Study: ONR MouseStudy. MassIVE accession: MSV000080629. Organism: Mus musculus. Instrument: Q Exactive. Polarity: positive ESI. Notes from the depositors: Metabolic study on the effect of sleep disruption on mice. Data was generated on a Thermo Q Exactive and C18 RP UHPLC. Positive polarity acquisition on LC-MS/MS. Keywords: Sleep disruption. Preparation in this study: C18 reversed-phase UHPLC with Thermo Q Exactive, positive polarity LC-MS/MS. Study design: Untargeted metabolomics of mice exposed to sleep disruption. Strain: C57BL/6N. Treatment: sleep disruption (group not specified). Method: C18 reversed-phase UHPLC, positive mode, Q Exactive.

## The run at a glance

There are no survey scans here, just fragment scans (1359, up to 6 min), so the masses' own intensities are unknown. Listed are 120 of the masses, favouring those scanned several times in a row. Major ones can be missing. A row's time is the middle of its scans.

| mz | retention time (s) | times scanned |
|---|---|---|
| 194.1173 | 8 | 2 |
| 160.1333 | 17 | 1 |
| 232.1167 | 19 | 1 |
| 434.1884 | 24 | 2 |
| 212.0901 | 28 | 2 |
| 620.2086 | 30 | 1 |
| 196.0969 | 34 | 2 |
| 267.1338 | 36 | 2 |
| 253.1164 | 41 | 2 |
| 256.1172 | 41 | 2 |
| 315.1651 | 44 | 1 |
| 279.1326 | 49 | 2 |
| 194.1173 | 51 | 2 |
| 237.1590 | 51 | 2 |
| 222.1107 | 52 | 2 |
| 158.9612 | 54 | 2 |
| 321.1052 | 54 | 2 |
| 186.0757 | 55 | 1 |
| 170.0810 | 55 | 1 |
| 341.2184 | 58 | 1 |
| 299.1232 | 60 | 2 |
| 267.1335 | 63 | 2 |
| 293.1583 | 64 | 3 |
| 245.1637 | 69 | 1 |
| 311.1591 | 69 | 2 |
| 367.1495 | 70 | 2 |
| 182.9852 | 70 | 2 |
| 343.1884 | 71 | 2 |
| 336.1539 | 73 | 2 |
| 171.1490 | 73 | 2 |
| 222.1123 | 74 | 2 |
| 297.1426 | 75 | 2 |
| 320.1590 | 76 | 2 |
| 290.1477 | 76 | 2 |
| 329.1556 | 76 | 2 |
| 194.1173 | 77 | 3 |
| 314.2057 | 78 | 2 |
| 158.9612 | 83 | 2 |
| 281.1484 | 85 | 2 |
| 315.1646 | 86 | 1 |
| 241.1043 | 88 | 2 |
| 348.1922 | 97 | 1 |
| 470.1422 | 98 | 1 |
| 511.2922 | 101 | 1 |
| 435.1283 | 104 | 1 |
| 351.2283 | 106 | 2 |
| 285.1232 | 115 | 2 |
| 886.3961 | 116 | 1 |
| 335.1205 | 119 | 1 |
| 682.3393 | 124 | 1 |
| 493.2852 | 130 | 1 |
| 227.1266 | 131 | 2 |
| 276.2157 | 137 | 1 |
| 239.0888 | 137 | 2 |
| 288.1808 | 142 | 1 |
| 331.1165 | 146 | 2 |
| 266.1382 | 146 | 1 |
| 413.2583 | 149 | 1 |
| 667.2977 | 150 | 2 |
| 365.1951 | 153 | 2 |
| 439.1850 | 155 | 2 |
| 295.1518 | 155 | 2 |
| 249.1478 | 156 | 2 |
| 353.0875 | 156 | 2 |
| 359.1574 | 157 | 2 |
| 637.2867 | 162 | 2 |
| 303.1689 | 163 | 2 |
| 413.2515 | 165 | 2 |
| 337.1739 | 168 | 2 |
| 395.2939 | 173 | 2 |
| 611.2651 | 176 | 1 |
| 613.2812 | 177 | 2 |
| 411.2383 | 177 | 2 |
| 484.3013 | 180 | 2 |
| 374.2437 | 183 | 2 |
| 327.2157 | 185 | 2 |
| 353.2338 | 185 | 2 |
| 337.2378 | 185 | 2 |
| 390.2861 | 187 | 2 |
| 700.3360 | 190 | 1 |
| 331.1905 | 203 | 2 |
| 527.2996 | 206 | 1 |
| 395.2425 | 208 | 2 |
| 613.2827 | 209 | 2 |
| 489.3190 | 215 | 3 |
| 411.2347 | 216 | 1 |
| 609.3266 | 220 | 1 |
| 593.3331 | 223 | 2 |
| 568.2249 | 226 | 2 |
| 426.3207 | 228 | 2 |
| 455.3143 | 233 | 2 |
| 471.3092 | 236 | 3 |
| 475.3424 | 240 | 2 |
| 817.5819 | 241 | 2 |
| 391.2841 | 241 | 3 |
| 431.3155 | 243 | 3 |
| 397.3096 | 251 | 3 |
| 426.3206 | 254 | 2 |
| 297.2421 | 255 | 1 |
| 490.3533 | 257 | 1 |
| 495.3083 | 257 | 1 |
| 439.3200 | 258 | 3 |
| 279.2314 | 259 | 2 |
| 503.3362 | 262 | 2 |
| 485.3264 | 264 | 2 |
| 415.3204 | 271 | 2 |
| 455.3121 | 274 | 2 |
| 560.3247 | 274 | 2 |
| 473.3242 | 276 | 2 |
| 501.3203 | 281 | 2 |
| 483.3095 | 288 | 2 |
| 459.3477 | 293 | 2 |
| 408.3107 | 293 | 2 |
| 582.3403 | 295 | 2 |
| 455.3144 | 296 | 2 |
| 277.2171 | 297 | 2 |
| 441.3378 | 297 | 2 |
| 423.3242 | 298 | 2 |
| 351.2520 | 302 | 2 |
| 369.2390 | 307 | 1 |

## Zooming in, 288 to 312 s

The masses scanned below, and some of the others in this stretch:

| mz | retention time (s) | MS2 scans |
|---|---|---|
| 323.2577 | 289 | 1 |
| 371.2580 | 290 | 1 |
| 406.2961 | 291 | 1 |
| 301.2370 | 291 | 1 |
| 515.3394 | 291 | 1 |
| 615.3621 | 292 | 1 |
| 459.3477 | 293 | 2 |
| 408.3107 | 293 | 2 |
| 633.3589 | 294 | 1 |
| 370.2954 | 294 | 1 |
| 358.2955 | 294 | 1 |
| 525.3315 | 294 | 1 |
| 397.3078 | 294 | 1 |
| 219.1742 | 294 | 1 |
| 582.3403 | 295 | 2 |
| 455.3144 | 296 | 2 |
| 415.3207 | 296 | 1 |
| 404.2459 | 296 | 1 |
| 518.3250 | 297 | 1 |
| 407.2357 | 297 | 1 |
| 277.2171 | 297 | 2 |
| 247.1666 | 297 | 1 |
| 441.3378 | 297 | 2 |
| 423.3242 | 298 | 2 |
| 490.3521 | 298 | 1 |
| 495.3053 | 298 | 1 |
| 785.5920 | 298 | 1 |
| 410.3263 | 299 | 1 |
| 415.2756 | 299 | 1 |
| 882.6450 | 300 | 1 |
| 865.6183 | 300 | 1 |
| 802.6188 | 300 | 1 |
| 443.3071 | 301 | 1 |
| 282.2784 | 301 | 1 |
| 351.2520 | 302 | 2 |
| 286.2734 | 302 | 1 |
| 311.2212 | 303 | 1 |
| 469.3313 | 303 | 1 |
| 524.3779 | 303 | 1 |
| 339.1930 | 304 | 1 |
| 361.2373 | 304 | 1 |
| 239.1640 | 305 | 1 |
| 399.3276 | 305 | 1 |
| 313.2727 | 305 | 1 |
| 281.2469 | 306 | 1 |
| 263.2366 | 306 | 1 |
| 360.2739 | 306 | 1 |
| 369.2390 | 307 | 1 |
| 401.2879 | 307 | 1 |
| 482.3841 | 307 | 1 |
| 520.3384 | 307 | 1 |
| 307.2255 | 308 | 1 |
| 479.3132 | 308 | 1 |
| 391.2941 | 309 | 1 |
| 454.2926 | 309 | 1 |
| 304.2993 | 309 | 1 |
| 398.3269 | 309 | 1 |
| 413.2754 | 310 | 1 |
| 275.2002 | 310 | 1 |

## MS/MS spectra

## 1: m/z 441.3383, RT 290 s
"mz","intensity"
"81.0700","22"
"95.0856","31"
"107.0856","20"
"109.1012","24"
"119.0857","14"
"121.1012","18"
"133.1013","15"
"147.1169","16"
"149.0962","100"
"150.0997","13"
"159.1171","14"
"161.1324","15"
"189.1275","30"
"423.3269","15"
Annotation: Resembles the [M+H]+ spectrum of Enoxolone (CC1(C(=O)O)CCC2(C)CCC3(C)C(=C2C1)CC(=O)C1C2(C)CCC(O)C(C)(C)C2CCC13C, m/z 471.3469); the precursor differs by -CH2O. (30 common, 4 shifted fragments) That gives C29H44O3 ([M+H]+). The scaffold is a hypothesis.
Assigned peaks: 423.3269 C29H43O2+ (H2O lost); 161.1324 C12H17+; 159.1171 C12H15+; 149.0962 C10H13O+; 147.1169 C11H15+; 119.0857 C9H11+; 109.1012 C8H13+; 107.0856 C8H11+; 95.0856 C7H11+; 81.0700 C6H9+

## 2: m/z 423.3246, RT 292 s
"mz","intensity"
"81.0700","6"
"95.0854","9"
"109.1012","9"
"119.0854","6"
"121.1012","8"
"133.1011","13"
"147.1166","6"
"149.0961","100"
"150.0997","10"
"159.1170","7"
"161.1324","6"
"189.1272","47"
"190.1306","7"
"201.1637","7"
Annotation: Comes out with scan 1, and the two masses fit one molecule, C29H44O3, as [M+H]+ there and [M+H-H2O]+ here. The ion is then C29H43O2+.
Assigned peaks: 201.1637 C15H21+; 189.1272 C13H17O+; 161.1324 C12H17+; 159.1170 C12H15+; 149.0961 C10H13O+; 147.1166 C11H15+; 119.0854 C9H11+; 109.1012 C8H13+; 95.0854 C7H11+; 81.0700 C6H9+

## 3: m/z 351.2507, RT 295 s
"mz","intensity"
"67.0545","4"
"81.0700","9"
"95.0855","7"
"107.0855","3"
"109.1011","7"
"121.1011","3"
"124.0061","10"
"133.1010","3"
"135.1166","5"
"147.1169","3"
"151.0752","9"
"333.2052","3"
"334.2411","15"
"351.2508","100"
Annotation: Best ion formula, uncertain: C21H35O4+. A better scan would help confirm this. (p = 0.81).
Assigned peaks: 351.2508 C21H35O4+ (precursor); 151.0752 C9H11O2+; 147.1169 C11H15+; 135.1166 C10H15+; 109.1011 C8H13+; 107.0855 C8H11+; 95.0855 C7H11+; 81.0700 C6H9+; 67.0545 C5H7+

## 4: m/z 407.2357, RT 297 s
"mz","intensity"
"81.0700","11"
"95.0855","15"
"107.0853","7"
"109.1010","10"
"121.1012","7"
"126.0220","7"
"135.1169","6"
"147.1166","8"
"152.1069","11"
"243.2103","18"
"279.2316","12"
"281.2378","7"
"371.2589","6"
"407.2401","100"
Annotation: Precursor loses HCl to 371.2589. Small ions: 147.1166 C11H15+, 135.1169 C10H15+, 109.1010 C8H13+, 107.0853 C8H11+, 95.0855 C7H11+, 81.0700 C6H9+.

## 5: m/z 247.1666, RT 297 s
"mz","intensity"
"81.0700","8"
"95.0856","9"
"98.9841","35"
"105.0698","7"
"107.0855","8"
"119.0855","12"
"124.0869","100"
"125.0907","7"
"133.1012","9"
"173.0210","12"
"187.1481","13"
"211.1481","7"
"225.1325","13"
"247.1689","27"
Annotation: Best ion formula, uncertain: C12H19N6+. A better scan would help confirm this. (p = 0.85).
Assigned peaks: 247.1689 C12H19N6+ (precursor); 124.0869 C6H10N3+; 107.0855 C8H11+; 105.0698 C8H9+; 95.0856 C7H11+; 81.0700 C6H9+

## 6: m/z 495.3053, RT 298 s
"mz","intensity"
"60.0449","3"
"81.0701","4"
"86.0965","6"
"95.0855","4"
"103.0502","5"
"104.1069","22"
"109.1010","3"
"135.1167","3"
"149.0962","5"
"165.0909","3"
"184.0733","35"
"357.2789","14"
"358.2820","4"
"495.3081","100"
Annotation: Formula candidates: C26H43N2O7+, score 0.23. Small ions: 135.1167 C10H15+, 109.1010 C8H13+, 104.1069 C5H14NO+, 95.0855 C7H11+, 86.0965 C5H12N+, 81.0701 C6H9+, 60.0449 C2H6NO+.

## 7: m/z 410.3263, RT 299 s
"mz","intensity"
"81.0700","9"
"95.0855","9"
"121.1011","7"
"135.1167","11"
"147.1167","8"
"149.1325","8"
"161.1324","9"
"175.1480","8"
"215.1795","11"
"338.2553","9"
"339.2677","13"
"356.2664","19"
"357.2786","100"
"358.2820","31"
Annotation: Putatively Deoxycholic acid (C24H40O4, [M+NH4]+): CC(CCC(=O)O)C1CCC2C3CCC4CC(O)CCC4(C)C3CC(O)C12C Alternative with the same formula: ChenoDeoxyCholic acid (CC(CCC(=O)O)C1CCC2C3C(O)CC4CC(O)CCC4(C)C3CCC12C). Class: Lipids and lipid-like molecules / Steroids and steroid derivatives.
Assigned peaks: 357.2786 C24H37O2+ (2 H2O + NH3 lost); 339.2677 C24H35O+; 215.1795 C16H23+; 175.1480 C13H19+; 161.1324 C12H17+; 149.1325 C11H17+; 147.1167 C11H15+; 135.1167 C10H15+; 95.0855 C7H11+; 81.0700 C6H9+

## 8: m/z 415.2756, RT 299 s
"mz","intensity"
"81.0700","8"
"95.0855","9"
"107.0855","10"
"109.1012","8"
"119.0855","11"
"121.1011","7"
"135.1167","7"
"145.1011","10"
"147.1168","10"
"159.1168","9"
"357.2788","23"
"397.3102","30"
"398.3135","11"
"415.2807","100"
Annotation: Small ions: 159.1168 C12H15+, 147.1168 C11H15+, 145.1011 C11H13+, 135.1167 C10H15+, 119.0855 C9H11+, 109.1012 C8H13+, 107.0855 C8H11+, 95.0855 C7H11+, 81.0700 C6H9+.

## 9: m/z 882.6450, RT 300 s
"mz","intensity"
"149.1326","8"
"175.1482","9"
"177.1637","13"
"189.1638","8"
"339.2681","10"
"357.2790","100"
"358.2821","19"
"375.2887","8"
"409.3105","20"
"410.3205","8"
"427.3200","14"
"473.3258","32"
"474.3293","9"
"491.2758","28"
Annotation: Best ion formula, uncertain: C53H88NO9+. (p = 0.54).
Assigned peaks: 473.3258 C29H45O5+; 427.3200 C28H43O3+; 409.3105 C28H41O2+; 375.2887 C24H39O3+; 357.2790 C24H37O2+; 339.2681 C24H35O+; 189.1638 C14H21+; 177.1637 C13H21+; 175.1482 C13H19+; 149.1326 C11H17+

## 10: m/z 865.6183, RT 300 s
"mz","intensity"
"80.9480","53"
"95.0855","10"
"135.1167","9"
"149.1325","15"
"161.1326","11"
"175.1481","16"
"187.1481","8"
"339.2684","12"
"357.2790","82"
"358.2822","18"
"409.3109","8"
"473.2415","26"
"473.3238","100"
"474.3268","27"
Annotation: Small ions: 161.1326 C12H17+, 149.1325 C11H17+, 135.1167 C10H15+, 95.0855 C7H11+.

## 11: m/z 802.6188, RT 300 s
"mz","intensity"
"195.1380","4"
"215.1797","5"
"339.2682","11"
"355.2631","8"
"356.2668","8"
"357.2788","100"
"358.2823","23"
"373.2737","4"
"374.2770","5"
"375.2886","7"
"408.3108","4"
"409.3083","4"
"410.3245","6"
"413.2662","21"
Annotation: Appears at about the same time as scan 7, and together they fit one molecule, C24H40O4, as [M+NH4]+ there and [2M+NH4]+ here. That would make the ion C48H84NO8+.
Assigned peaks: 413.2662 C26H37O4+; 410.3245 C24H44NO4+; 409.3083 C28H41O2+; 408.3108 C24H42NO4+; 375.2886 C24H39O3+; 373.2737 C24H37O3+; 357.2788 C24H37O2+; 355.2631 C24H35O2+; 339.2682 C24H35O+; 215.1797 C16H23+; 195.1380 C12H19O2+

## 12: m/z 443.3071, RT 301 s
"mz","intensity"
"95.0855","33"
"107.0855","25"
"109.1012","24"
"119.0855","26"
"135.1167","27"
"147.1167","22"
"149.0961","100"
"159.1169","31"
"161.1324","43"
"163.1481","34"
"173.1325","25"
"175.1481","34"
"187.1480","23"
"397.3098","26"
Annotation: Formula candidates: C28H44O2P+, score 0.10. Small ions: 173.1325 C13H17+, 163.1481 C12H19+, 161.1324 C12H17+, 159.1169 C12H15+, 147.1167 C11H15+, 135.1167 C10H15+, 119.0855 C9H11+, 109.1012 C8H13+, 107.0855 C8H11+, 95.0855 C7H11+.

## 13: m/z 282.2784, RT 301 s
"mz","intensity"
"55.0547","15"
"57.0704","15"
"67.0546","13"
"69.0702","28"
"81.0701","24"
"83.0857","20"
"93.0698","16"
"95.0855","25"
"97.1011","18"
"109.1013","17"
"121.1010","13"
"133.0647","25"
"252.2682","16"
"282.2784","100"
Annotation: Ion formula C18H36NO+; adduct and structure open. (p = 1.00).
Assigned peaks: 282.2784 C18H36NO+ (precursor); 252.2682 C17H34N+ (CH2O lost); 109.1013 C8H13+; 97.1011 C7H13+; 95.0855 C7H11+; 93.0698 C7H9+; 83.0857 C6H11+; 81.0701 C6H9+; 69.0702 C5H9+; 67.0546 C5H7+; 57.0704 C4H9+; 55.0547 C4H7+

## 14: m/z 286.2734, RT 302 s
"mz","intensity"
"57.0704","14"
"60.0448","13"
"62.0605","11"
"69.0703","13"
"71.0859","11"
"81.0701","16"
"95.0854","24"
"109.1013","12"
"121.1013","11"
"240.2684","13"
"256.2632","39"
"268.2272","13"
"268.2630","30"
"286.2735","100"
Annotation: Likely formula C17H35NO2 ([M+H]+, ion C17H36NO2+). (p = 0.74).
Assigned peaks: 286.2735 C17H36NO2+ (precursor); 268.2630 C17H34NO+ (H2O lost); 256.2632 C16H34NO+ (CH2O lost); 240.2684 C16H34N+ (CH2O2 lost); 109.1013 C8H13+; 95.0854 C7H11+; 81.0701 C6H9+; 71.0859 C5H11+; 69.0703 C5H9+; 62.0605 C2H8NO+; 60.0448 C2H6NO+; 57.0704 C4H9+

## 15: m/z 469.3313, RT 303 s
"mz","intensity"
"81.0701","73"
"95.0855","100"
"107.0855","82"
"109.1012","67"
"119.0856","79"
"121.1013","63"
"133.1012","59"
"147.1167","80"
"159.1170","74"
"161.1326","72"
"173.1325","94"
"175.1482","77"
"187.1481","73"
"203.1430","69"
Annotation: Small ions: 173.1325 C13H17+, 161.1326 C12H17+, 159.1170 C12H15+, 147.1167 C11H15+, 119.0856 C9H11+, 109.1012 C8H13+, 107.0855 C8H11+, 95.0855 C7H11+, 81.0701 C6H9+.

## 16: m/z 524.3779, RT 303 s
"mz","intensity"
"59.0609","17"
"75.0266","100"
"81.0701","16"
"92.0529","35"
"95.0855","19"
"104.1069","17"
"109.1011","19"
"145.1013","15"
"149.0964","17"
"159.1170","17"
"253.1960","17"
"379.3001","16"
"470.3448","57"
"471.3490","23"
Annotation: Best ion formula, uncertain: C30H54NO4S+. (p = 0.55).
Assigned peaks: 470.3448 C30H48NOS+ (3 H2O lost); 379.3001 C27H39O+; 253.1960 C19H25+; 159.1170 C12H15+; 149.0964 C10H13O+; 145.1013 C11H13+; 109.1011 C8H13+; 104.1069 C5H14NO+; 95.0855 C7H11+; 92.0529 C3H10NS+; 81.0701 C6H9+; 75.0266 C3H7S+
Candidates for C30H53NO4S [M+H]+, with the chance of each: CSCCNC(=O)C(C)CCCC(C)C1CCC2C3C(O)CC4CC(O)CCC4(C)C3CC(O)C12C (in silico), p=0.17; other, p=0.83

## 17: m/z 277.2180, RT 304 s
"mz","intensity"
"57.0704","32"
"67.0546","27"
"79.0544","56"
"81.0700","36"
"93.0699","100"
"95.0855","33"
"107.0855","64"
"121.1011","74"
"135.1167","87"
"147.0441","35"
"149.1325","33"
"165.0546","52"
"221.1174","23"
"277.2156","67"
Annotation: Ion formula C18H29O2+; adduct and structure open. (p = 1.00).
Assigned peaks: 277.2156 C18H29O2+ (precursor); 149.1325 C11H17+; 135.1167 C10H15+; 107.0855 C8H11+; 95.0855 C7H11+; 93.0699 C7H9+; 81.0700 C6H9+; 79.0544 C6H7+; 67.0546 C5H7+; 57.0704 C4H9+

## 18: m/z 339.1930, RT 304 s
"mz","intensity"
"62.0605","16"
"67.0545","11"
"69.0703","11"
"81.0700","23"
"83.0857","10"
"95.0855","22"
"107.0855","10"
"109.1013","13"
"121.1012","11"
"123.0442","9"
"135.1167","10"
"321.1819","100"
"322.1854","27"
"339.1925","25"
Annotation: Likely formula C20H28O3 ([M+Na]+, ion C20H28NaO3+). (p = 0.98).
Assigned peaks: 339.1925 C20H28NaO3+ (precursor); 321.1819 C20H26NaO2+ (H2O lost); 135.1167 C10H15+; 123.0442 C7H7O2+; 109.1013 C8H13+; 107.0855 C8H11+; 95.0855 C7H11+; 83.0857 C6H11+; 81.0700 C6H9+; 69.0703 C5H9+; 67.0545 C5H7+

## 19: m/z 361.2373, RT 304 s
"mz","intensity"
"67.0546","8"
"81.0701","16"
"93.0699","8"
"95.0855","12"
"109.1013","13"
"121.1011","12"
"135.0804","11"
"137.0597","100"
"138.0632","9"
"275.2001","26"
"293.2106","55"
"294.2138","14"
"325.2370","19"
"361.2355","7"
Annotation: Ion formula C22H33O4+; adduct and structure open. (p = 0.99).
Assigned peaks: 361.2355 C22H33O4+ (precursor); 293.2106 C18H29O3+ (C4H4O lost); 275.2001 C18H27O2+ (C4H6O2 lost); 137.0597 C8H9O2+; 135.0804 C9H11O+; 109.1013 C8H13+; 95.0855 C7H11+; 93.0699 C7H9+; 81.0701 C6H9+; 67.0546 C5H7+

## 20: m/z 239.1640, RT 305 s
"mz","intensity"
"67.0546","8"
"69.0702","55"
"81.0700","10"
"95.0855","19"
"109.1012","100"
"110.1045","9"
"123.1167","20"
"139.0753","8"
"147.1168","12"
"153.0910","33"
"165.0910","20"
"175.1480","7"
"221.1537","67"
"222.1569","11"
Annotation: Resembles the [M+H]+ spectrum of 6-[(2Z)-pent-2-en-1-yl]oxan-2-one (CCC=CCC1CCCC(=O)O1, m/z 169.1223); the precursor differs by +C4H6O. (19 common, 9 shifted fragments) Likely C14H22O3, observed as [M+H]+. Treat the relationship as a lead only.
Assigned peaks: 221.1537 C14H21O2+ (H2O lost); 165.0910 C10H13O2+ (C4H10O lost); 153.0910 C9H13O2+ (C5H10O lost); 139.0753 C8H11O2+; 123.1167 C9H15+; 109.1012 C8H13+; 95.0855 C7H11+; 81.0700 C6H9+; 69.0702 C5H9+; 67.0546 C5H7+

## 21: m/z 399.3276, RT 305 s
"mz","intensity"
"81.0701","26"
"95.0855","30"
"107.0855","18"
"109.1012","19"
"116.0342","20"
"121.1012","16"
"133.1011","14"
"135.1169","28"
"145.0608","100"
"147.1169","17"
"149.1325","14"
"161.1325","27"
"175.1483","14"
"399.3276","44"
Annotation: Ion formula C27H43O2+; adduct and structure open. (p = 1.00). Likely class: Steroids and steroid derivatives.
Assigned peaks: 399.3276 C27H43O2+ (precursor); 175.1483 C13H19+; 161.1325 C12H17+; 149.1325 C11H17+; 147.1169 C11H15+; 135.1169 C10H15+; 109.1012 C8H13+; 107.0855 C8H11+; 95.0855 C7H11+; 81.0701 C6H9+
Candidates, with the chance of each: 3beta,7beta-Dihydroxy-5beta-cholestan-26-oic acid, CC(CCCC(C)C1CCC2C3C(O)CC4CC(O)CCC4(C)C3CCC12C)C(=O)O as [M+H-2H2O]+, p=0.11; 3-hydroxy-5-cholestenoic acid, CC(CCCC(C)C1CCC2C3CC=C4CC(O)CCC4(C)C3CCC12C)C(=O)O as [M+H-H2O]+, p=0.10; other, p=0.79

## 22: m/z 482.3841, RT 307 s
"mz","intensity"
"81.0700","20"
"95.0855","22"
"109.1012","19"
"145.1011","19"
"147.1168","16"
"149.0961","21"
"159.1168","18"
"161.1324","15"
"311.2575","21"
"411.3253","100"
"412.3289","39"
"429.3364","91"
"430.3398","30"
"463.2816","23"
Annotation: Likely formula C28H48O5 ([M+NH4]+, ion C28H52NO5+). (p = 0.98). Likely class: Steroids and steroid derivatives.
Assigned peaks: 429.3364 C28H45O3+ (2 H2O + NH3 lost); 411.3253 C28H43O2+; 311.2575 C19H35O3+; 161.1324 C12H17+; 159.1168 C12H15+; 149.0961 C10H13O+; 147.1168 C11H15+; 145.1011 C11H13+; 109.1012 C8H13+; 95.0855 C7H11+; 81.0700 C6H9+
Candidates for C28H48O5 [M+NH4]+, with the chance of each: CC(CCC(C)C1CCC2C3C(O)CC4CC(O)CCC4(C)C3CC(O)C12C)C(C)C(=O)O, p=0.05; CCC1C(O)C2C3CCC(C(C)CC(C)C(=O)O)C3(C)C(O)CC2C2(C)CCC(O)CC12C, p=0.04; CCC1C2CC(O)CCC2(C)C2CC(O)C3(C)C(C(C)CC(C)C(=O)O)CCC3C2C1(C)O, p=0.03; other, p=0.88

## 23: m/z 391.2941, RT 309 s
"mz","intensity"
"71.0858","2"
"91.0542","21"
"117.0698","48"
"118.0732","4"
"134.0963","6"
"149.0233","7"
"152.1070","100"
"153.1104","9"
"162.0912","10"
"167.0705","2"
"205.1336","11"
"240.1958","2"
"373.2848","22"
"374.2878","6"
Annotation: Ion formula C23H39N2O3+; adduct and structure open. (p = 0.99). Likely class: Carboxylic acids and derivatives.
Assigned peaks: 373.2848 C23H37N2O2+ (H2O lost); 205.1336 C12H17N2O+; 162.0912 C10H12NO+; 152.1070 C9H14NO+; 149.0233 C8H5O3+; 134.0963 C9H12N+; 117.0698 C9H9+; 91.0542 C7H7+

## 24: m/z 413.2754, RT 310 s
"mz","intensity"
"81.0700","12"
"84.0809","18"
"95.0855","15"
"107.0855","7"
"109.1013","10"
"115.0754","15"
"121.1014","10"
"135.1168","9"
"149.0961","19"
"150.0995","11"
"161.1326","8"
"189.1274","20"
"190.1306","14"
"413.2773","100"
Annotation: Likely formula C23H38N2O3 ([M+Na]+, ion C23H38N2NaO3+). (p = 0.89). Likely class: Carboxylic acids and derivatives. This ion alone may not settle the call.
Assigned peaks: 413.2773 C23H38N2NaO3+ (precursor); 189.1274 C13H17O+; 161.1326 C12H17+; 149.0961 C10H13O+; 135.1168 C10H15+; 115.0754 C6H11O2+; 109.1013 C8H13+; 107.0855 C8H11+; 95.0855 C7H11+; 84.0809 C5H10N+; 81.0700 C6H9+

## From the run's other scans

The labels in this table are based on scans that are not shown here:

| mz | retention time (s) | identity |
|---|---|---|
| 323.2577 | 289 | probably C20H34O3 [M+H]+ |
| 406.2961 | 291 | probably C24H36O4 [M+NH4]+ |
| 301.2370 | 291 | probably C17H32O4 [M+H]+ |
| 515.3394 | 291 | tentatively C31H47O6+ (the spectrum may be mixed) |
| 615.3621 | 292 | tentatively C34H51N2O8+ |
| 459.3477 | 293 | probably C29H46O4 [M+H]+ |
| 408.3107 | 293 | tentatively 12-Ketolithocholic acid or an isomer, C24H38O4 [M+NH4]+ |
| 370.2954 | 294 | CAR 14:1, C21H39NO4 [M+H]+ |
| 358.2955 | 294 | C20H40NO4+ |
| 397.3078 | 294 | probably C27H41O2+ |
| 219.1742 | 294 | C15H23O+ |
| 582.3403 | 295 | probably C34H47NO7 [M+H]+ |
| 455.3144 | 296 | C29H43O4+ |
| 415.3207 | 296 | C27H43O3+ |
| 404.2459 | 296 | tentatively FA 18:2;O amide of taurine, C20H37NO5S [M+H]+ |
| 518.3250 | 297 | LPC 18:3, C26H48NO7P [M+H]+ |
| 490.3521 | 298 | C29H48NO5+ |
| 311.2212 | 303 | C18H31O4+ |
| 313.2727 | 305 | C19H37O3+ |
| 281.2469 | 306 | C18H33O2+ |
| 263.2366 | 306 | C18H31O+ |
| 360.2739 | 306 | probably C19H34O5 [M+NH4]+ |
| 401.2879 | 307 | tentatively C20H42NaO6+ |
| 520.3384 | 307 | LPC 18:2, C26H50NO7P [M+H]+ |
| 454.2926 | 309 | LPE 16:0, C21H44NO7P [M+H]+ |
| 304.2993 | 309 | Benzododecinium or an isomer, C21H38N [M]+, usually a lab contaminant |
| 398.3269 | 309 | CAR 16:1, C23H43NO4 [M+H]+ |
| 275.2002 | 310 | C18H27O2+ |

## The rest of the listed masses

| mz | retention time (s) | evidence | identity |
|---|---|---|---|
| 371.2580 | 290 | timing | probably [M+H-H2O]+ of the molecule that gives 406.2961 (C24H36O4) |
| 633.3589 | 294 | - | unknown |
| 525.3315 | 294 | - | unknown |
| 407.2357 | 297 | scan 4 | unknown |
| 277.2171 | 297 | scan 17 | C18H29O2+ |
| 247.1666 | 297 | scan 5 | tentatively C12H19N6+ |
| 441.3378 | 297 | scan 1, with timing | probably [M+H-H2O]+ of the molecule that gives 459.3477 (C29H46O4) |
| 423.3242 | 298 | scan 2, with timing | probably [M+H-2H2O]+ of the molecule that gives 459.3477 (C29H46O4) |
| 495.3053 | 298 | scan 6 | unknown |
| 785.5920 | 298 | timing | probably [2M+H]+ of the molecule that gives 410.3263 (putatively Deoxycholic acid or an isomer) |
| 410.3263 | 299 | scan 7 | putatively Deoxycholic acid or an isomer, C24H40O4 [M+NH4]+ |
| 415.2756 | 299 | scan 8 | unknown |
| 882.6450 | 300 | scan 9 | tentatively C53H88NO9+ |
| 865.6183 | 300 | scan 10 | unknown |
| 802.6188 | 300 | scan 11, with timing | probably [2M+NH4]+ of the molecule that gives 410.3263 (putatively Deoxycholic acid or an isomer) |
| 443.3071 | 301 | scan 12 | unknown |
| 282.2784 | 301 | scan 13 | C18H36NO+ |
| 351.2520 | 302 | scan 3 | tentatively C21H35O4+ |
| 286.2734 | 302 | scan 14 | probably C17H35NO2 [M+H]+ |
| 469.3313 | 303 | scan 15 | unknown |
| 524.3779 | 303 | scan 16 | tentatively C30H54NO4S+ |
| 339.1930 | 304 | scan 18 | probably C20H28O3 [M+Na]+ |
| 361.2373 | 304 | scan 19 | C22H33O4+ |
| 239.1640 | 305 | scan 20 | probably C14H22O3 [M+H]+ |
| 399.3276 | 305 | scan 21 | C27H43O2+ |
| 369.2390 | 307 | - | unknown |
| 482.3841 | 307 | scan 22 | probably C28H48O5 [M+NH4]+ |
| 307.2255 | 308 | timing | probably [M+H-2H2O]+ of the molecule that gives 360.2739 (C19H34O5) |
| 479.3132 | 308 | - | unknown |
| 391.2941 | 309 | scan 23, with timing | probably [M+H]+ of the molecule that gives 413.2754 (C23H38N2O3) |
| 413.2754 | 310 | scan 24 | probably C23H38N2O3 [M+Na]+ |

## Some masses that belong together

- At 291 s, 2 masses probably come from one molecule, C24H36O4: 406.2961 [M+NH4]+ and 371.2580 [M+H-H2O]+.
- At 293 s, 3 masses probably come from one molecule, C29H46O4: 459.3477 [M+H]+, 441.3378 [M+H-H2O]+ and 423.3242 [M+H-2H2O]+.
- At 299 s, 3 masses probably come from one molecule, putatively Deoxycholic acid or an isomer (C24H40O4): 410.3263 [M+NH4]+, 785.5920 [2M+H]+ and 802.6188 [2M+NH4]+.
- At 306 s, 2 masses probably come from one molecule, C19H34O5: 360.2739 [M+NH4]+ and 307.2255 [M+H-2H2O]+.
- At 310 s, 2 masses probably come from one molecule, C23H38N2O3: 413.2754 [M+Na]+ and 391.2941 [M+H]+.